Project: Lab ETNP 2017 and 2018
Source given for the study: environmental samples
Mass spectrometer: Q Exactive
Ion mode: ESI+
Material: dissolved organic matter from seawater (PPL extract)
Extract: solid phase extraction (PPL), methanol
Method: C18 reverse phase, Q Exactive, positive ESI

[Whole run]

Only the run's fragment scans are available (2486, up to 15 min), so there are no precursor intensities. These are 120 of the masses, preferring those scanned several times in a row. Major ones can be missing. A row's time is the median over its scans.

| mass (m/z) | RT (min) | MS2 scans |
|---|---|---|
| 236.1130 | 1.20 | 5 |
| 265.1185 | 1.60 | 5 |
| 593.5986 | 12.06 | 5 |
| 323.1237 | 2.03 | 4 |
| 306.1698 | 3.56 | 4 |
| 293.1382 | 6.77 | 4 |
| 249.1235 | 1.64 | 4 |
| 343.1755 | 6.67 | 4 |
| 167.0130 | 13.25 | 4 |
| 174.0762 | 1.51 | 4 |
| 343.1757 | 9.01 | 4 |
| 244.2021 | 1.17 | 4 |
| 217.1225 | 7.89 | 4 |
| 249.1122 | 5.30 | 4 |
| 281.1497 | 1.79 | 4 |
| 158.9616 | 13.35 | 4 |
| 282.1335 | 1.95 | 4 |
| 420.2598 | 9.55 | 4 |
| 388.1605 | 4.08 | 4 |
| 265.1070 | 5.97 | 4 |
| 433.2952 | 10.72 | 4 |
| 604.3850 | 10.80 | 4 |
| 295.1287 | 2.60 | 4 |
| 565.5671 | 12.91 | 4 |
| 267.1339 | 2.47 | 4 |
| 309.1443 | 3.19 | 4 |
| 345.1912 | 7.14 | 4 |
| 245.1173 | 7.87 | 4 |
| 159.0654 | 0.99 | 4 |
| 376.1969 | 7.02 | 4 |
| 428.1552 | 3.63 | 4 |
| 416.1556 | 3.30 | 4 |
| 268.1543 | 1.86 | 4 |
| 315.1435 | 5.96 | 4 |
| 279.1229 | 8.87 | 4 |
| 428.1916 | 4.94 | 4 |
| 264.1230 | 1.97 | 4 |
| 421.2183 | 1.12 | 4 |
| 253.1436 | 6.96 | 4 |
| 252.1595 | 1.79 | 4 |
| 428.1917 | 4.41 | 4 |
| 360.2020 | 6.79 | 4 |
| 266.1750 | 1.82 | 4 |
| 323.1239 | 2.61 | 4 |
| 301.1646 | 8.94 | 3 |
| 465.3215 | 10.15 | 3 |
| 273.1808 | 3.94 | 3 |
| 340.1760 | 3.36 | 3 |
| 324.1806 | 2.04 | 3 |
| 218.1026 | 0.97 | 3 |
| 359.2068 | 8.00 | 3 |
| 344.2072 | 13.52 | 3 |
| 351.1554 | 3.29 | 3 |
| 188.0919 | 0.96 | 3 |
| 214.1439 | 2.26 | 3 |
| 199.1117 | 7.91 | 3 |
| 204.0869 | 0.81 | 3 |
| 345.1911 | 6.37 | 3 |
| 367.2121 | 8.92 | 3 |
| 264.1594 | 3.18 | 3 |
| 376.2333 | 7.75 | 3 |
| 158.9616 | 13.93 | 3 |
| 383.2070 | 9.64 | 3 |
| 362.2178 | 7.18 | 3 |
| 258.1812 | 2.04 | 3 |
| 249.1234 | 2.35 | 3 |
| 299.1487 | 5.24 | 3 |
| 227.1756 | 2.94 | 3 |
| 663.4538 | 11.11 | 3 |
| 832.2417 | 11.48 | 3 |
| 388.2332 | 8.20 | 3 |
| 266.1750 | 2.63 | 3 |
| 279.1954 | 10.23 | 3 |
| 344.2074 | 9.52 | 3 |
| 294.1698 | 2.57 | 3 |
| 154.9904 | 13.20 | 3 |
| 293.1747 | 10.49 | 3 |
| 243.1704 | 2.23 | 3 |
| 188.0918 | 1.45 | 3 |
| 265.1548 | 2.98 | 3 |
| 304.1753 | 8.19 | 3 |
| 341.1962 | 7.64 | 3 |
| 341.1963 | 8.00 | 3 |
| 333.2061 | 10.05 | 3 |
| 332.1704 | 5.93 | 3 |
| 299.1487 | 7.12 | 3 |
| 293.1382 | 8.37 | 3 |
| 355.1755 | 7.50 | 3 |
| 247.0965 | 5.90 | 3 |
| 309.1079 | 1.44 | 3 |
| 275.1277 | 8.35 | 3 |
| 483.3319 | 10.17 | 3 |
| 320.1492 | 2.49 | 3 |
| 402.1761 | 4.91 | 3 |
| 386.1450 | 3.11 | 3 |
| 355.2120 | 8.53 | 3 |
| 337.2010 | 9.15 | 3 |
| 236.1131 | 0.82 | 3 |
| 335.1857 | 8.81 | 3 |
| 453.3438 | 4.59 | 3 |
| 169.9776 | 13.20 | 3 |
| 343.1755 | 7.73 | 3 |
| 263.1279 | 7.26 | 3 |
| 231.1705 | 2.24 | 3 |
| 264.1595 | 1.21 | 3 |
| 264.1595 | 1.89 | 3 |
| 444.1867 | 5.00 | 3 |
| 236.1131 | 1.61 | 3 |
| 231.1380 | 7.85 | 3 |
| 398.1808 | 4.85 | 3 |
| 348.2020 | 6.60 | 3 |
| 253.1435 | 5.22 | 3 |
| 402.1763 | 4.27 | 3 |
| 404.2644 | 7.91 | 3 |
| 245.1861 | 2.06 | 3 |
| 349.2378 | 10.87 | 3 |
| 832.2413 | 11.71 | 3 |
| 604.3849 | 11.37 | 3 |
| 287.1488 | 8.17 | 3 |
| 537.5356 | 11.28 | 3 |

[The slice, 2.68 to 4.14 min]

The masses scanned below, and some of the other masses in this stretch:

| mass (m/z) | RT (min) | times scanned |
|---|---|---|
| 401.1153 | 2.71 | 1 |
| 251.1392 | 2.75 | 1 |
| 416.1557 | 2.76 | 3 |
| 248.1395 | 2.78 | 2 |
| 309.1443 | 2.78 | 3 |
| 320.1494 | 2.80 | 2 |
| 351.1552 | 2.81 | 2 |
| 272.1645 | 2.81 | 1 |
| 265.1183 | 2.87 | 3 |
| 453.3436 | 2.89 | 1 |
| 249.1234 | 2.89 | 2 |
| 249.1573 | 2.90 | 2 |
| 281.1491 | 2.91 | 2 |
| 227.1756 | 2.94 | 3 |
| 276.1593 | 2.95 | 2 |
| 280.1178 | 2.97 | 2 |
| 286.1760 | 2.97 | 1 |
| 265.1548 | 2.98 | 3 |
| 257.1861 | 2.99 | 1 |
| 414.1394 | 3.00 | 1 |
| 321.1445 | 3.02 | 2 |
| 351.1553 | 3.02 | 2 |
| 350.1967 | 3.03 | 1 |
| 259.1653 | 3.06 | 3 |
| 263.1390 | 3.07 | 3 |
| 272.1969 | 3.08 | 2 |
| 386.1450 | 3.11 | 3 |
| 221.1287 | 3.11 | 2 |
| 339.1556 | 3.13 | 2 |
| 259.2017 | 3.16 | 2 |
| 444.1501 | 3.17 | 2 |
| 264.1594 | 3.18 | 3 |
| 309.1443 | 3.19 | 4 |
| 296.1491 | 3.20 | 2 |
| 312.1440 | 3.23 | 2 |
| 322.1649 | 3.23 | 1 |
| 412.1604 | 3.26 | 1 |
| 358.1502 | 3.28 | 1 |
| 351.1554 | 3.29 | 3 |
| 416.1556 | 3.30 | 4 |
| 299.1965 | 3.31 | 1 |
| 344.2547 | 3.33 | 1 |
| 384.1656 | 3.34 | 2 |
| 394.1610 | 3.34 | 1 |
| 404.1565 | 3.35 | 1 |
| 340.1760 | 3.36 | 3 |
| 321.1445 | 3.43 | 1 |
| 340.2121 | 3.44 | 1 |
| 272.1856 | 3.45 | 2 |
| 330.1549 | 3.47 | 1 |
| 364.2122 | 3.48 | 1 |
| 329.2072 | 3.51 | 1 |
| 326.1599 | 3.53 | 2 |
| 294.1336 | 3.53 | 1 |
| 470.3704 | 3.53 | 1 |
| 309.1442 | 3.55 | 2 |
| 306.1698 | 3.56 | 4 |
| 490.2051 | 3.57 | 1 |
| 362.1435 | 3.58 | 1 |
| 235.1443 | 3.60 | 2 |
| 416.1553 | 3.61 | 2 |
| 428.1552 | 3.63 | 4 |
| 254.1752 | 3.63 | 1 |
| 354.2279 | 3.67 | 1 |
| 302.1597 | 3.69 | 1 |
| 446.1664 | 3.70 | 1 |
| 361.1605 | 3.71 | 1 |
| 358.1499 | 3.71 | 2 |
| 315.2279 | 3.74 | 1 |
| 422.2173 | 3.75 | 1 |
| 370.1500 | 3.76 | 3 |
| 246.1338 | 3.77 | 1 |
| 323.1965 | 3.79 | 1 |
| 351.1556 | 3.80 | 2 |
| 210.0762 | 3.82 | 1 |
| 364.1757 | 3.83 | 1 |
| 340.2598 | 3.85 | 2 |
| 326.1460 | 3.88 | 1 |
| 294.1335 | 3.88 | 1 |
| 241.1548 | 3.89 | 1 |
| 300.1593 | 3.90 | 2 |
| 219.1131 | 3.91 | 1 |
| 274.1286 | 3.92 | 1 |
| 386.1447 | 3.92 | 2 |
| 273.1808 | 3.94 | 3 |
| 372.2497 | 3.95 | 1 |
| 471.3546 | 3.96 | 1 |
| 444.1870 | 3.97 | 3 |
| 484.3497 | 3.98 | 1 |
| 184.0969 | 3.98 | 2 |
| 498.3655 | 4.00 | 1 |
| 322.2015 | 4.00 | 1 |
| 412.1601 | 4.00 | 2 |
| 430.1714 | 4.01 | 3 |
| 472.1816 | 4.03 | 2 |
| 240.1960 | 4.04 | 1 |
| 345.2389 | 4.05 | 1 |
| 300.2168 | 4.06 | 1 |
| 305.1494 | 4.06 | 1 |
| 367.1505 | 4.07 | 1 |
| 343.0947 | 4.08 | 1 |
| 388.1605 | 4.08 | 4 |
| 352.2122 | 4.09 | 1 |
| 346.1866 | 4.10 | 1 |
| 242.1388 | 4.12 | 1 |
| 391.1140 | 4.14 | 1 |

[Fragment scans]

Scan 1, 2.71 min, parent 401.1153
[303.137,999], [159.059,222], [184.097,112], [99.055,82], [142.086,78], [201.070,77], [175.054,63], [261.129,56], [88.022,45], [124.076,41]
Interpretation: Tentatively S-acetylphosphopantotheine, CC(=O)SCCNC(=O)CCNC(=O)C(O)C(C)(C)COP(=O)(O)O (C13H25N2O8PS, [M+H]+). Estimated probability 0.70. Class: Carboxylic acids and derivatives.
Peak formulas, by exact mass: 88.022 = C3H6NS+ | 99.055 = C4H7N2O+ | 124.076 = C7H10NO+ | 142.086 = C7H12NO2+ | 159.059 = C6H11N2OS+ | 175.054 = C6H11N2O2S+ | 184.097 = C9H14NO3+ | 201.070 = C8H13N2O2S+ | 303.137 = C13H23N2O4S+ loss of H3PO4
Candidates for C13H25N2O8PS [M+H]+, with the chance of each: S-acetylphosphopantotheine, CC(=O)SCCNC(=O)CCNC(=O)C(O)C(C)(C)COP(=O)(O)O: 0.70 | other: 0.30

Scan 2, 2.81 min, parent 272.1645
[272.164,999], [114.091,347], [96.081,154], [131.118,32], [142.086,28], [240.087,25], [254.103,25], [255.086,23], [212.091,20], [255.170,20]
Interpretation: Ion C17H22NO2+, likely [M+H]+ of C17H21NO2; structure open. Estimated probability 0.81.
Peak formulas, by exact mass: 96.081 = C6H10N+ | 114.091 = C6H12NO+ | 142.086 = C7H12NO2+ | 272.164 = C17H22NO2+ (precursor)

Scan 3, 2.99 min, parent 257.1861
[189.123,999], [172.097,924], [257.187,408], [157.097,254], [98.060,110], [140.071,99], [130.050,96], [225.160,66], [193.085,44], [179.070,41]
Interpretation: Ion C13H25N2O3+, likely [M+H]+ of C13H24N2O3; structure open. Estimated probability 0.94. Class: Carboxylic acids and derivatives.
Peak formulas, by exact mass: 98.060 = C5H8NO+ | 130.050 = C5H8NO3+ | 140.071 = C7H10NO2+ | 157.097 = C7H13N2O2+ | 172.097 = C8H14NO3+ loss of C5H11N | 189.123 = C8H17N2O3+ loss of C5H8 | 225.160 = C12H21N2O2+ loss of CH4O | 257.187 = C13H25N2O3+ (precursor)

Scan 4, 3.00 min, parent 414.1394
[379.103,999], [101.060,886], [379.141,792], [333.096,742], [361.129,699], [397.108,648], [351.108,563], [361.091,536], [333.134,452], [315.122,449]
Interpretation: Ion formula C18H24NO10+; adduct and structure open. Estimated probability 0.96.
Peak formulas, by exact mass: 101.060 = C5H9O2+ | 333.096 = C17H17O7+ | 351.108 = C17H19O8+ loss of CH5NO2 | 361.091 = C18H17O8+ loss of 2 H2O + NH3 | 379.103 = C18H19O9+ loss of H2O + NH3

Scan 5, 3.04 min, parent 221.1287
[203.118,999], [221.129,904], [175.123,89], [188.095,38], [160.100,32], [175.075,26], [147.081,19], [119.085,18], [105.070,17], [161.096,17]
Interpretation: Ion C12H17N2O2+, likely [M+H]+ of C12H16N2O2; structure open. Estimated probability 0.80.
Peak formulas, by exact mass: 175.123 = C11H15N2+ loss of CH2O2 | 203.118 = C12H15N2O+ loss of H2O | 221.129 = C12H17N2O2+ (precursor)

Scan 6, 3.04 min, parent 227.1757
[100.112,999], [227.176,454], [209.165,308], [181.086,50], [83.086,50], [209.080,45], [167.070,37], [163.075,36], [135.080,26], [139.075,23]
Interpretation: Ion formula C12H23N2O2+; adduct and structure open. Estimated probability 1.00.
Peak formulas, by exact mass: 83.086 = C6H11+ | 100.112 = C6H14N+ | 209.165 = C12H21N2O+ loss of H2O | 227.176 = C12H23N2O2+ (precursor)

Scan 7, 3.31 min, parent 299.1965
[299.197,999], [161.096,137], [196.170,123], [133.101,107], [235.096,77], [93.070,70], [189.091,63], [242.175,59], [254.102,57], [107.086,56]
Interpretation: Fragments with one fitting formula: 133.101 C10H13+, 107.086 C8H11+, 93.070 C7H9+. Candidate ion formulas, none certain: C15H27N2O4+ 0.08. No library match.

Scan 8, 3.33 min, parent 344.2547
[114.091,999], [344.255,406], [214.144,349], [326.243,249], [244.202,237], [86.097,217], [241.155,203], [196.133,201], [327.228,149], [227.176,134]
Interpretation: Ion C17H34N3O4+, likely [M+H]+ of C17H33N3O4; structure open. Estimated probability 0.93.
Peak formulas, by exact mass: 86.097 = C5H12N+ | 114.091 = C6H12NO+ | 196.133 = C11H18NO2+ | 214.144 = C11H20NO3+ | 227.176 = C12H23N2O2+ | 241.155 = C12H21N2O3+ | 244.202 = C12H26N3O2+ | 326.243 = C17H32N3O3+ loss of H2O | 327.228 = C17H31N2O4+ loss of NH3 | 344.255 = C17H34N3O4+ (precursor)

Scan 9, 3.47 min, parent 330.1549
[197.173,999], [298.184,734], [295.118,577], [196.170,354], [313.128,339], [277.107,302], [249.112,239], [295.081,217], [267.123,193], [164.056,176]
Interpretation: Best ion formula, uncertain: C15H24NO7+. Estimated probability 0.83.
Peak formulas, by exact mass: 164.056 = C5H10NO5+ | 196.170 = C12H22NO+ | 249.112 = C14H17O4+ | 267.123 = C14H19O5+ loss of CH5NO2 | 277.107 = C15H17O5+ loss of 2 H2O + NH3 | 295.118 = C15H19O6+ loss of H2O + NH3 | 313.128 = C15H21O7+ loss of NH3

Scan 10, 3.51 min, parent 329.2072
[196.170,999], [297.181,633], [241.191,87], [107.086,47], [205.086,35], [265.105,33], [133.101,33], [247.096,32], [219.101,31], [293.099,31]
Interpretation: Precursor loses CH4O to 297.181. Candidate ion formulas, none certain: C16H29N2O5+ 0.50. If right, neutral C16H28N2O5, [M+H]+. Assuming C16H29N2O5+: fragments: 297.181 C15H25N2O4+, 241.191 C13H25N2O2+, 196.170 C12H22NO+, 107.086 C8H11+. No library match.

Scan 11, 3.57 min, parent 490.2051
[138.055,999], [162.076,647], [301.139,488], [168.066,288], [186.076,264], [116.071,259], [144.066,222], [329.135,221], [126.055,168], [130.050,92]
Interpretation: Ion C20H32N3O11+, likely [M+H]+ of C20H31N3O11; structure open. Estimated probability 0.88.
Peak formulas, by exact mass: 116.071 = C5H10NO2+ | 126.055 = C6H8NO2+ | 130.050 = C5H8NO3+ | 138.055 = C7H8NO2+ | 144.066 = C6H10NO3+ | 162.076 = C6H12NO4+ | 168.066 = C8H10NO3+ | 186.076 = C8H12NO4+ | 301.139 = C13H21N2O6+ | 329.135 = C14H21N2O7+
Candidates for C20H31N3O11 [M+H]+, with the chance of each: COC(=O)CCC(NC(=O)C(C)NC(=O)C(C)OC1C(O)C2COC(O2)C1NC(C)=O)C(=O)O (in silico): 0.13 | other: 0.87

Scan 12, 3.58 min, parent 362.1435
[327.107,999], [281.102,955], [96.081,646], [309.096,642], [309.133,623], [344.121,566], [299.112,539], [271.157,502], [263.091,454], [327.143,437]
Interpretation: Precursor loses H2O + NH3 to 327.107. Fragments with one fitting formula: 96.081 C6H10N+. Candidate ion formulas, none certain: C15H24NO9+ 0.14. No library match.

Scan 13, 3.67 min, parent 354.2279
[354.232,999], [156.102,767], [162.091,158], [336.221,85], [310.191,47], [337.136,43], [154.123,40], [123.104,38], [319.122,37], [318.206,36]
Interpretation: Candidate ion formulas, none certain: C19H32NO5+ 0.91. If right, neutral C19H31NO5, [M+H]+. Assuming C19H32NO5+: fragment formulas: 318.206 C19H28NO3+, 162.091 C10H12NO+, 156.102 C8H14NO2+, 154.123 C9H16NO+. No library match.

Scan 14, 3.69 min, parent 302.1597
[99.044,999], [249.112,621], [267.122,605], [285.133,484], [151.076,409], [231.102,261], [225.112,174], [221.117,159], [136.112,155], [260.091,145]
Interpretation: Precursor loses NH3 to 285.133, H2O + NH3 to 267.122. Candidate ion formulas, none certain: C14H24NO6+ 0.90. If right, neutral C14H20O6, [M+NH4]+. Assuming C14H24NO6+: fragment formulas: 285.133 C14H21O6+, 267.122 C14H19O5+, 249.112 C14H17O4+, 231.102 C14H15O3+, 225.112 C12H17O4+, 221.117 C13H17O3+, 151.076 C9H11O2+, 99.044 C5H7O2+. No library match.

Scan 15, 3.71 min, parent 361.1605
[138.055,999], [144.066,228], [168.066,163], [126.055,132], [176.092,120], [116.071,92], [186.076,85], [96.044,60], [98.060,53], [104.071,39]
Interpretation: Best ion formula, uncertain: C15H25N2O8+. Estimated probability 0.62.
Peak formulas, by exact mass: 96.044 = C5H6NO+ | 98.060 = C5H8NO+ | 116.071 = C5H10NO2+ | 126.055 = C6H8NO2+ | 138.055 = C7H8NO2+ | 144.066 = C6H10NO3+ | 168.066 = C8H10NO3+ | 176.092 = C7H14NO4+ | 186.076 = C8H12NO4+
Candidates, with the chance of each: COC(=O)C(C)NC(=O)C(C)OC1C(O)C2COC(O2)C1NC(C)=O as [M+H]+ (in silico): 0.09 | COC(=O)C(C)NC(=O)C(C)OC1C(O)C(CO)OC(O)C1NC(C)=O as [M+H-H2O]+ (in silico): 0.04 | other: 0.87

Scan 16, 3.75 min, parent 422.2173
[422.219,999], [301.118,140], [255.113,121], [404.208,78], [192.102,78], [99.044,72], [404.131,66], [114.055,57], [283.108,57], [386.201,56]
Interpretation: Best ion formula, uncertain: C22H32NO7+.

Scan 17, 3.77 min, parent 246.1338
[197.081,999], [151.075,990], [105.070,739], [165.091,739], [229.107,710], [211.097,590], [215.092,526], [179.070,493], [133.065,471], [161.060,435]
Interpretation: Ion formula C11H20NO5+; adduct and structure open. Estimated probability 1.00.
Peak formulas, by exact mass: 105.070 = C8H9+ | 133.065 = C9H9O+ | 151.075 = C9H11O2+ | 161.060 = C10H9O2+ | 165.091 = C10H13O2+ | 179.070 = C10H11O3+ | 197.081 = C10H13O4+ | 211.097 = C11H15O4+ loss of H2O + NH3 | 215.092 = C10H15O5+ loss of CH5N | 229.107 = C11H17O5+ loss of NH3

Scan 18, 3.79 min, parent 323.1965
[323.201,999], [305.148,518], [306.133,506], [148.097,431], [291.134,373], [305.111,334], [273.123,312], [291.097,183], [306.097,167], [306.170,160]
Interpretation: Precursor loses NH3 to 306.170. Fragments with one fitting formula: 148.097 C6H14NO3+. No formula scored well. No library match.

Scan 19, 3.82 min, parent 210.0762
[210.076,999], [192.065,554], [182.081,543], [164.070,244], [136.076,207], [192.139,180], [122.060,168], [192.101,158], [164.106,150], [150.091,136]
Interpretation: Ion formula C10H12NO4+; adduct and structure open. Estimated probability 1.00.
Peak formulas, by exact mass: 122.060 = C7H8NO+ loss of C3H4O3 | 136.076 = C8H10NO+ loss of C2H2O3 | 164.070 = C9H10NO2+ loss of CH2O2 | 182.081 = C9H12NO3+ loss of CO | 192.065 = C10H10NO3+ loss of H2O | 210.076 = C10H12NO4+ (precursor)

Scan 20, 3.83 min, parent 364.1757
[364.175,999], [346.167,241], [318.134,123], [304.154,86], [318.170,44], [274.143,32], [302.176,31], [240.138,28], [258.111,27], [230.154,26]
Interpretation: Ion C19H26NO6+, likely [M+H]+ of C19H25NO6; structure open. Estimated probability 0.80.
Peak formulas, by exact mass: 230.154 = C15H20NO+ | 240.138 = C16H18NO+ | 274.143 = C16H20NO3+ loss of C3H6O3 | 302.176 = C18H24NO3+ loss of CH2O3 | 304.154 = C17H22NO4+ loss of C2H4O2 | 318.134 = C17H20NO5+ loss of C2H6O | 318.170 = C18H24NO4+ loss of CH2O2 | 364.175 = C19H26NO6+ (precursor)

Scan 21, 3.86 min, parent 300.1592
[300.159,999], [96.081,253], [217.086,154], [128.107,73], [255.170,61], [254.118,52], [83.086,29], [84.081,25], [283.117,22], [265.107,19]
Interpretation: Ion formula C18H22NO3+; adduct and structure open. Estimated probability 0.99.
Peak formulas, by exact mass: 83.086 = C6H11+ | 84.081 = C5H10N+ | 96.081 = C6H10N+ | 128.107 = C7H14NO+ | 217.086 = C13H13O3+ loss of C5H9N | 254.118 = C16H16NO2+ loss of C2H6O | 300.159 = C18H22NO3+ (precursor)

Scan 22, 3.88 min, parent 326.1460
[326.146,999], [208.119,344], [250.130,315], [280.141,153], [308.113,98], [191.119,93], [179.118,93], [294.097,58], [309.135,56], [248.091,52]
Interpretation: Precursor loses CH2O2 to 280.141. No formula scored well. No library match.

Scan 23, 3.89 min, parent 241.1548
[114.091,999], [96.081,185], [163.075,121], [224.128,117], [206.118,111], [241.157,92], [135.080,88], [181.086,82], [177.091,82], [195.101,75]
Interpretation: Ion formula C12H21N2O3+; adduct and structure open. Estimated probability 0.99.
Peak formulas, by exact mass: 96.081 = C6H10N+ | 114.091 = C6H12NO+ | 135.080 = C9H11O+ | 163.075 = C10H11O2+ | 177.091 = C11H13O2+ | 181.086 = C10H13O3+ loss of C2H8N2 | 195.101 = C11H15O3+ loss of CH6N2 | 206.118 = C12H16NO2+ loss of H2O + NH3 | 224.128 = C12H18NO3+ loss of NH3 | 241.157 = C12H21N2O3+ (precursor)

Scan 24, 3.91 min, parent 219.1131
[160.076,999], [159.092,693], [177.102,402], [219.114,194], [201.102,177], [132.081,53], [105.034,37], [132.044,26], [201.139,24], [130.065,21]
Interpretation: Ion formula C12H15N2O2+; adduct and structure open. Estimated probability 1.00. Class: Indoles and derivatives.
Peak formulas, by exact mass: 132.081 = C9H10N+ loss of C3H5NO2 | 159.092 = C10H11N2+ loss of C2H4O2 | 160.076 = C10H10NO+ loss of C2H5NO | 177.102 = C10H13N2O+ loss of C2H2O | 201.102 = C12H13N2O+ loss of H2O | 219.114 = C12H15N2O2+ (precursor)

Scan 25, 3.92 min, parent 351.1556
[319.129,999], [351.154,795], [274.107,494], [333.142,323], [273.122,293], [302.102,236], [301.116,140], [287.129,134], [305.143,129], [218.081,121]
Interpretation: Best ion formula, uncertain: C17H23N2O6+. A better scan would help confirm this. Estimated probability 0.88.
Peak formulas, by exact mass: 218.081 = C12H12NO3+ | 273.122 = C12H19NO6+• | 274.107 = C15H16NO4+ loss of C2H7NO2 | 302.102 = C16H16NO5+ | 319.129 = C16H19N2O5+ loss of CH4O | 351.154 = C17H23N2O6+ (precursor)

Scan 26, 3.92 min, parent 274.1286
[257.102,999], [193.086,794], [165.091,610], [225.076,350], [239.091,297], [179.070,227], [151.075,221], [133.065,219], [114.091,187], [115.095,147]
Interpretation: Ion formula C12H20NO6+; adduct and structure open. Estimated probability 1.00.
Peak formulas, by exact mass: 133.065 = C9H9O+ | 151.075 = C9H11O2+ | 165.091 = C10H13O2+ | 179.070 = C10H11O3+ | 193.086 = C11H13O3+ | 225.076 = C11H13O5+ | 239.091 = C12H15O5+ loss of H2O + NH3 | 257.102 = C12H17O6+ loss of NH3

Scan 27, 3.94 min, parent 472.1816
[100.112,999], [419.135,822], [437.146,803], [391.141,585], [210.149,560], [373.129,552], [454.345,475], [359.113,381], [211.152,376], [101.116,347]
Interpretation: Ion formula C21H30NO11+; adduct and structure open. Estimated probability 0.99.
Peak formulas, by exact mass: 210.149 = C12H20NO2+ | 359.113 = C19H19O7+ | 373.129 = C20H21O7+ | 419.135 = C21H23O9+ loss of 2 H2O + NH3

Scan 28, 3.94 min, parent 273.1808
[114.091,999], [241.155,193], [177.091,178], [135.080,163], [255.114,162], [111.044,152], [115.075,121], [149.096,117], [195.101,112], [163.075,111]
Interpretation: Tentatively 5-(6-acetamidohexanoylamino)pentanoic acid, CC(=O)NCCCCCC(=O)NCCCCC(=O)O or a related isomer (C13H24N2O4, [M+H]+). Estimated probability 0.51. Class: Fatty Acyls.
Peak formulas, by exact mass: 111.044 = C6H7O2+ | 114.091 = C6H12NO+ | 115.075 = C6H11O2+ | 135.080 = C9H11O+ | 149.096 = C10H13O+ | 163.075 = C10H11O2+ | 177.091 = C11H13O2+ | 195.101 = C11H15O3+ | 241.155 = C12H21N2O3+ loss of CH4O

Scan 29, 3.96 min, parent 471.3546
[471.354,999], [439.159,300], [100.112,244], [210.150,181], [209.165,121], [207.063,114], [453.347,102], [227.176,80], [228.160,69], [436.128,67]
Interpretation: Ion C24H47N4O5+, likely [M+H]+ of C24H46N4O5; structure open. Estimated probability 0.90. Class: Fatty Acyls. A better scan would help confirm this.
Peak formulas, by exact mass: 100.112 = C6H14N+ | 207.063 = C9H9N3O3+• | 209.165 = C12H21N2O+ | 210.150 = C12H20NO2+ | 227.176 = C12H23N2O2+ | 228.160 = C12H22NO3+ | 471.354 = C24H47N4O5+ (precursor)

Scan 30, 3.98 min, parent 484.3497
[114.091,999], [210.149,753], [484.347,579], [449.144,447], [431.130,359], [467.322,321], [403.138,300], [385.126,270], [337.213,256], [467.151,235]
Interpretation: Ion C24H46N5O5+, likely [M+H]+ of C24H45N5O5; structure open. A better scan would help confirm this. Estimated probability 0.91.
Peak formulas, by exact mass: 114.091 = C6H12NO+ | 210.149 = C12H20NO2+ | 337.213 = C18H29N2O4+ | 467.322 = C24H43N4O5+ loss of NH3 | 484.347 = C24H46N5O5+ (precursor)

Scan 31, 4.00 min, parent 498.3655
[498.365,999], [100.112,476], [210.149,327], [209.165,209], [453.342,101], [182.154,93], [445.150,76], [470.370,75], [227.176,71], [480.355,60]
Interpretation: Ion C25H48N5O5+, likely [M+H]+ of C25H47N5O5; structure open. Estimated probability 0.93.
Peak formulas, by exact mass: 100.112 = C6H14N+ | 182.154 = C11H20NO+ | 209.165 = C12H21N2O+ | 210.149 = C12H20NO2+ | 227.176 = C12H23N2O2+ | 453.342 = C24H45N4O4+ loss of CH3NO | 470.370 = C24H48N5O4+ loss of CO | 480.355 = C25H46N5O4+ loss of H2O | 498.365 = C25H48N5O5+ (precursor)

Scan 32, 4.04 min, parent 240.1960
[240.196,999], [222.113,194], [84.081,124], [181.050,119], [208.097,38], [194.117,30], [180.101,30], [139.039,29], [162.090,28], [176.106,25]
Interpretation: Fragments with one fitting formula: 84.081 C5H10N+. No formula scored well. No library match.

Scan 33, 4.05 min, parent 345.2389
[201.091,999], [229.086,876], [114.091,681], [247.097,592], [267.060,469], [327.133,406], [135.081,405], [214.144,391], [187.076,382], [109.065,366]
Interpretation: Ion C17H33N2O5+, likely [M+H]+ of C17H32N2O5; structure open. Estimated probability 0.91. Class: Fatty Acyls. A better scan would help confirm this.
Peak formulas, by exact mass: 109.065 = C7H9O+ | 114.091 = C6H12NO+ | 135.081 = C9H11O+ | 187.076 = C12H11O2+ | 214.144 = C11H20NO3+

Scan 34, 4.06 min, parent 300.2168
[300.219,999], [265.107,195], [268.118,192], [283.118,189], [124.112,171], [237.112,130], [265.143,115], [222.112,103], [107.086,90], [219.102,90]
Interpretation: Fragments with one fitting formula: 124.112 C8H14N+, 107.086 C8H11+. No formula scored well. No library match.

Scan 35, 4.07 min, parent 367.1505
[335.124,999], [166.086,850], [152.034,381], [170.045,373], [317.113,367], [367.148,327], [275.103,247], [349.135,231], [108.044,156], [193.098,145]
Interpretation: Ion C17H23N2O7+, likely [M+H]+ of C17H22N2O7; structure open. Estimated probability 0.81.
Peak formulas, by exact mass: 108.044 = C6H6NO+ | 152.034 = C7H6NO3+ | 166.086 = C9H12NO2+ | 170.045 = C7H8NO4+ | 193.098 = C10H13N2O2+ | 275.103 = C14H15N2O4+ loss of C3H8O3 | 317.113 = C16H17N2O5+ | 335.124 = C16H19N2O6+ loss of CH4O | 367.148 = C17H23N2O7+ (precursor)

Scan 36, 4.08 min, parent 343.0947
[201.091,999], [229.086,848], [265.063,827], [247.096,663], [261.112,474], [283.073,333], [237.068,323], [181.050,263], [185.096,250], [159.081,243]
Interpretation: Ion C16H20ClO6+, likely [M+H]+ of C16H19ClO6; structure open. Estimated probability 0.72.
Peak formulas, by exact mass: 159.081 = C11H11O+ | 181.050 = C9H9O4+ | 185.096 = C13H13O+ | 201.091 = C13H13O2+ | 229.086 = C14H13O3+ | 237.068 = C13H14ClO2+ | 247.096 = C14H15O4+ loss of C2H5ClO2 | 261.112 = C15H17O4+ loss of CH3ClO2 | 265.063 = C14H14ClO3+ loss of C2H6O3 | 283.073 = C14H16ClO4+ loss of C2H4O2

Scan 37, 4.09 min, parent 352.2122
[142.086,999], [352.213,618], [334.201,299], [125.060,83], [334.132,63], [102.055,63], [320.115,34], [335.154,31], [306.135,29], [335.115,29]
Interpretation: Best ion formula, uncertain: C19H30NO5+. Estimated probability 0.72.
Peak formulas, by exact mass: 102.055 = C4H8NO2+ | 125.060 = C7H9O2+ | 142.086 = C7H12NO2+ | 334.201 = C19H28NO4+ loss of H2O | 352.213 = C19H30NO5+ (precursor)

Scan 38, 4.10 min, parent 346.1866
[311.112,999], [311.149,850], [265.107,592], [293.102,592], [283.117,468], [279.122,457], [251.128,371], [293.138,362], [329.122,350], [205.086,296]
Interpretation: Ion C16H28NO7+, likely [M+NH4]+ of C16H24O7; structure open. Estimated probability 0.93.
Peak formulas, by exact mass: 251.128 = C14H19O4+ | 265.107 = C14H17O5+ | 279.122 = C15H19O5+ | 283.117 = C14H19O6+ | 293.138 = C16H21O5+ loss of 2 H2O + NH3 | 311.149 = C16H23O6+ loss of H2O + NH3

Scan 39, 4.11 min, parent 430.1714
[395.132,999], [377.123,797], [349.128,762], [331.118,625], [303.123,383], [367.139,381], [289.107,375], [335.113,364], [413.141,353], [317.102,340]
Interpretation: Ion C19H28NO10+, likely [M+NH4]+ of C19H24O10; structure open. Estimated probability 0.95.
Peak formulas, by exact mass: 289.107 = C16H17O5+ | 303.123 = C17H19O5+ | 317.102 = C17H17O6+ | 331.118 = C18H19O6+ | 335.113 = C17H19O7+ | 349.128 = C18H21O7+ | 367.139 = C18H23O8+ loss of CH5NO2 | 377.123 = C19H21O8+ loss of 2 H2O + NH3

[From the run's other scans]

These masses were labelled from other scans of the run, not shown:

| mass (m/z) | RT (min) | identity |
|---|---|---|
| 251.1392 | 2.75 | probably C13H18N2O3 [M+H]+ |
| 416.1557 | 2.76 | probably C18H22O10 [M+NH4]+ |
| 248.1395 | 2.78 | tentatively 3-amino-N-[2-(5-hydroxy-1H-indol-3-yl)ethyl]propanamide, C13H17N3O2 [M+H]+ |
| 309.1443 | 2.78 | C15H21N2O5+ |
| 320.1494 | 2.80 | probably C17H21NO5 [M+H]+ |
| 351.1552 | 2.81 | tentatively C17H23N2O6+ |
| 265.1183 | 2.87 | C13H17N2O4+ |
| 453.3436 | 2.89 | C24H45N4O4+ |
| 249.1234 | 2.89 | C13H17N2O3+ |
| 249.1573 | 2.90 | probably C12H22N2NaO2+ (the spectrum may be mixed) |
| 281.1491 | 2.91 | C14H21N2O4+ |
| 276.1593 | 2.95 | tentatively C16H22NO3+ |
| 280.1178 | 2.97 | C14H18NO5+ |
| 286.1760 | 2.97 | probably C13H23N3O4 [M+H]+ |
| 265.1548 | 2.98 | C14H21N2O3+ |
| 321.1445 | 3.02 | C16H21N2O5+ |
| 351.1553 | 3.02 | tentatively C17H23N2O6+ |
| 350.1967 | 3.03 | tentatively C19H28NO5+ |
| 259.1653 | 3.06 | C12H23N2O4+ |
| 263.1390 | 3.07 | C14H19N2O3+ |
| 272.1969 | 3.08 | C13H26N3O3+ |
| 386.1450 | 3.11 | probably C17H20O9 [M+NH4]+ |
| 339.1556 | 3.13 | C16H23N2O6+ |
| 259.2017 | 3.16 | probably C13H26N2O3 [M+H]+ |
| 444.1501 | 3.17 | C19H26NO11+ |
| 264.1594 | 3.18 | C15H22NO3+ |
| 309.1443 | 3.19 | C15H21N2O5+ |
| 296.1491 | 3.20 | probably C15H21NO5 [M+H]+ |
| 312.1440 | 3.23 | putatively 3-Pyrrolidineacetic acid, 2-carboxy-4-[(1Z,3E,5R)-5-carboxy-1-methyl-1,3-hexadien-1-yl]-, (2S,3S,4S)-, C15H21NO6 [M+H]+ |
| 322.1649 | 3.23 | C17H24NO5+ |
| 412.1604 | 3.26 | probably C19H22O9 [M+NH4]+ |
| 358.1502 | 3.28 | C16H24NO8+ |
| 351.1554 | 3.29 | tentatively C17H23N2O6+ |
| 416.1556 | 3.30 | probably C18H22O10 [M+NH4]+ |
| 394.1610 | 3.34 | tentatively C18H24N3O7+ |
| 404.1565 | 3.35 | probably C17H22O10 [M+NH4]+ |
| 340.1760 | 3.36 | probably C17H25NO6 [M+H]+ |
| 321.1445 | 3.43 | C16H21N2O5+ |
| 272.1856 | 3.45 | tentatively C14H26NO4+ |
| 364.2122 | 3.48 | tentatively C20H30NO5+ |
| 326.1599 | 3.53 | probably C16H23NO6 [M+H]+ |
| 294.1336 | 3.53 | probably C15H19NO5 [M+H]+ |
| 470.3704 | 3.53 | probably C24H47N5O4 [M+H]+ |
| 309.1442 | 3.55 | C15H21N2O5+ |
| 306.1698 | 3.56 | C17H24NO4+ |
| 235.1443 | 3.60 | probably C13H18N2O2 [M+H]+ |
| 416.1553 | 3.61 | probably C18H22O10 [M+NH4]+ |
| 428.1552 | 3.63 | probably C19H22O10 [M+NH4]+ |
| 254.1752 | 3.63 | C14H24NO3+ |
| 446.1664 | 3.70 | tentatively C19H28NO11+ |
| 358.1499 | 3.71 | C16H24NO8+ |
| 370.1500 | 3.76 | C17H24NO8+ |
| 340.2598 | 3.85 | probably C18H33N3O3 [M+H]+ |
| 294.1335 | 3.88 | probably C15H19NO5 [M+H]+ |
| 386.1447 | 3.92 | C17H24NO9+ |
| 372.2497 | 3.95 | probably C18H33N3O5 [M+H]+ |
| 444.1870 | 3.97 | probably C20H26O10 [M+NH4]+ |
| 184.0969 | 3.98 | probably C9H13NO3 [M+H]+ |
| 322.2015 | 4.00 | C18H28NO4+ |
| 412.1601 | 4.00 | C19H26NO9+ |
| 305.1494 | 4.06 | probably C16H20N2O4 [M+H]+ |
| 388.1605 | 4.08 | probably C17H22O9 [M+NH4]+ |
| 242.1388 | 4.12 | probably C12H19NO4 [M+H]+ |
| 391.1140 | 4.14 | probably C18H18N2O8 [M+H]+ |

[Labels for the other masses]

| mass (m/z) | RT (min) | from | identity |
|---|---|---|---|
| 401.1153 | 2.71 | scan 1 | tentatively S-acetylphosphopantotheine, C13H25N2O8PS [M+H]+ |
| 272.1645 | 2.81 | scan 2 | probably C17H21NO2 [M+H]+ |
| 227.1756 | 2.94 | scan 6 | C12H23N2O2+ |
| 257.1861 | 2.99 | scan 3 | probably C13H24N2O3 [M+H]+ |
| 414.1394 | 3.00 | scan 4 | C18H24NO10+ |
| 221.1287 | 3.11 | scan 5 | probably C12H16N2O2 [M+H]+ |
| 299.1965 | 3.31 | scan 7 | not assigned |
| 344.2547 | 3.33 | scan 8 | probably C17H33N3O4 [M+H]+ |
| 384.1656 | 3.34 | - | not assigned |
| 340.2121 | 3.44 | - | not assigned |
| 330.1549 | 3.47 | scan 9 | tentatively C15H24NO7+ |
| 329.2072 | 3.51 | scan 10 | not assigned |
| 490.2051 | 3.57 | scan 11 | probably C20H31N3O11 [M+H]+ |
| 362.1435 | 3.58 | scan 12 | not assigned |
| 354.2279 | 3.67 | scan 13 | not assigned |
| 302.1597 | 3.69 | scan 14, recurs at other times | not assigned (perhaps background, or a peak's tail) |
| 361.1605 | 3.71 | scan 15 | tentatively C15H25N2O8+ |
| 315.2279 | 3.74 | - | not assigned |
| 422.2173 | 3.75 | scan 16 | tentatively C22H32NO7+ |
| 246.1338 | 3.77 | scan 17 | C11H20NO5+ |
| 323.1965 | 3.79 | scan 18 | not assigned |
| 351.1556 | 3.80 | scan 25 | tentatively C17H23N2O6+ |
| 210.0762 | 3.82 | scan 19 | C10H12NO4+ |
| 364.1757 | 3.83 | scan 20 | probably C19H25NO6 [M+H]+ |
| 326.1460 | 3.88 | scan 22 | not assigned |
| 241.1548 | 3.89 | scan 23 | C12H21N2O3+ |
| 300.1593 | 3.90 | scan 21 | C18H22NO3+ |
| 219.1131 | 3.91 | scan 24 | C12H15N2O2+ |
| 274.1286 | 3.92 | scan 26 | C12H20NO6+ |
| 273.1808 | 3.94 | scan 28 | tentatively 5-(6-acetamidohexanoylamino)pentanoic acid or an isomer, C13H24N2O4 [M+H]+ |
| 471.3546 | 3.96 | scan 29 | probably C24H46N4O5 [M+H]+ |
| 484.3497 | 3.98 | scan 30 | probably C24H45N5O5 [M+H]+ |
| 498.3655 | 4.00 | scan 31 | probably C25H47N5O5 [M+H]+ |
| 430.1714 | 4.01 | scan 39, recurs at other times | probably C19H24O10 [M+NH4]+ (perhaps background, or a peak's tail) |
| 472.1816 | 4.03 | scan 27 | C21H30NO11+ |
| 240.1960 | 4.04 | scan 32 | not assigned |
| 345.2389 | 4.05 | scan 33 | probably C17H32N2O5 [M+H]+ |
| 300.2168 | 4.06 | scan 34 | not assigned |
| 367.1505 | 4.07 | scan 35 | probably C17H22N2O7 [M+H]+ |
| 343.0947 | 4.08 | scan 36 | probably C16H19ClO6 [M+H]+ |
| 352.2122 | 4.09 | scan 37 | tentatively C19H30NO5+ |
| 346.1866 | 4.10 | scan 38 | probably C16H24O7 [M+NH4]+ |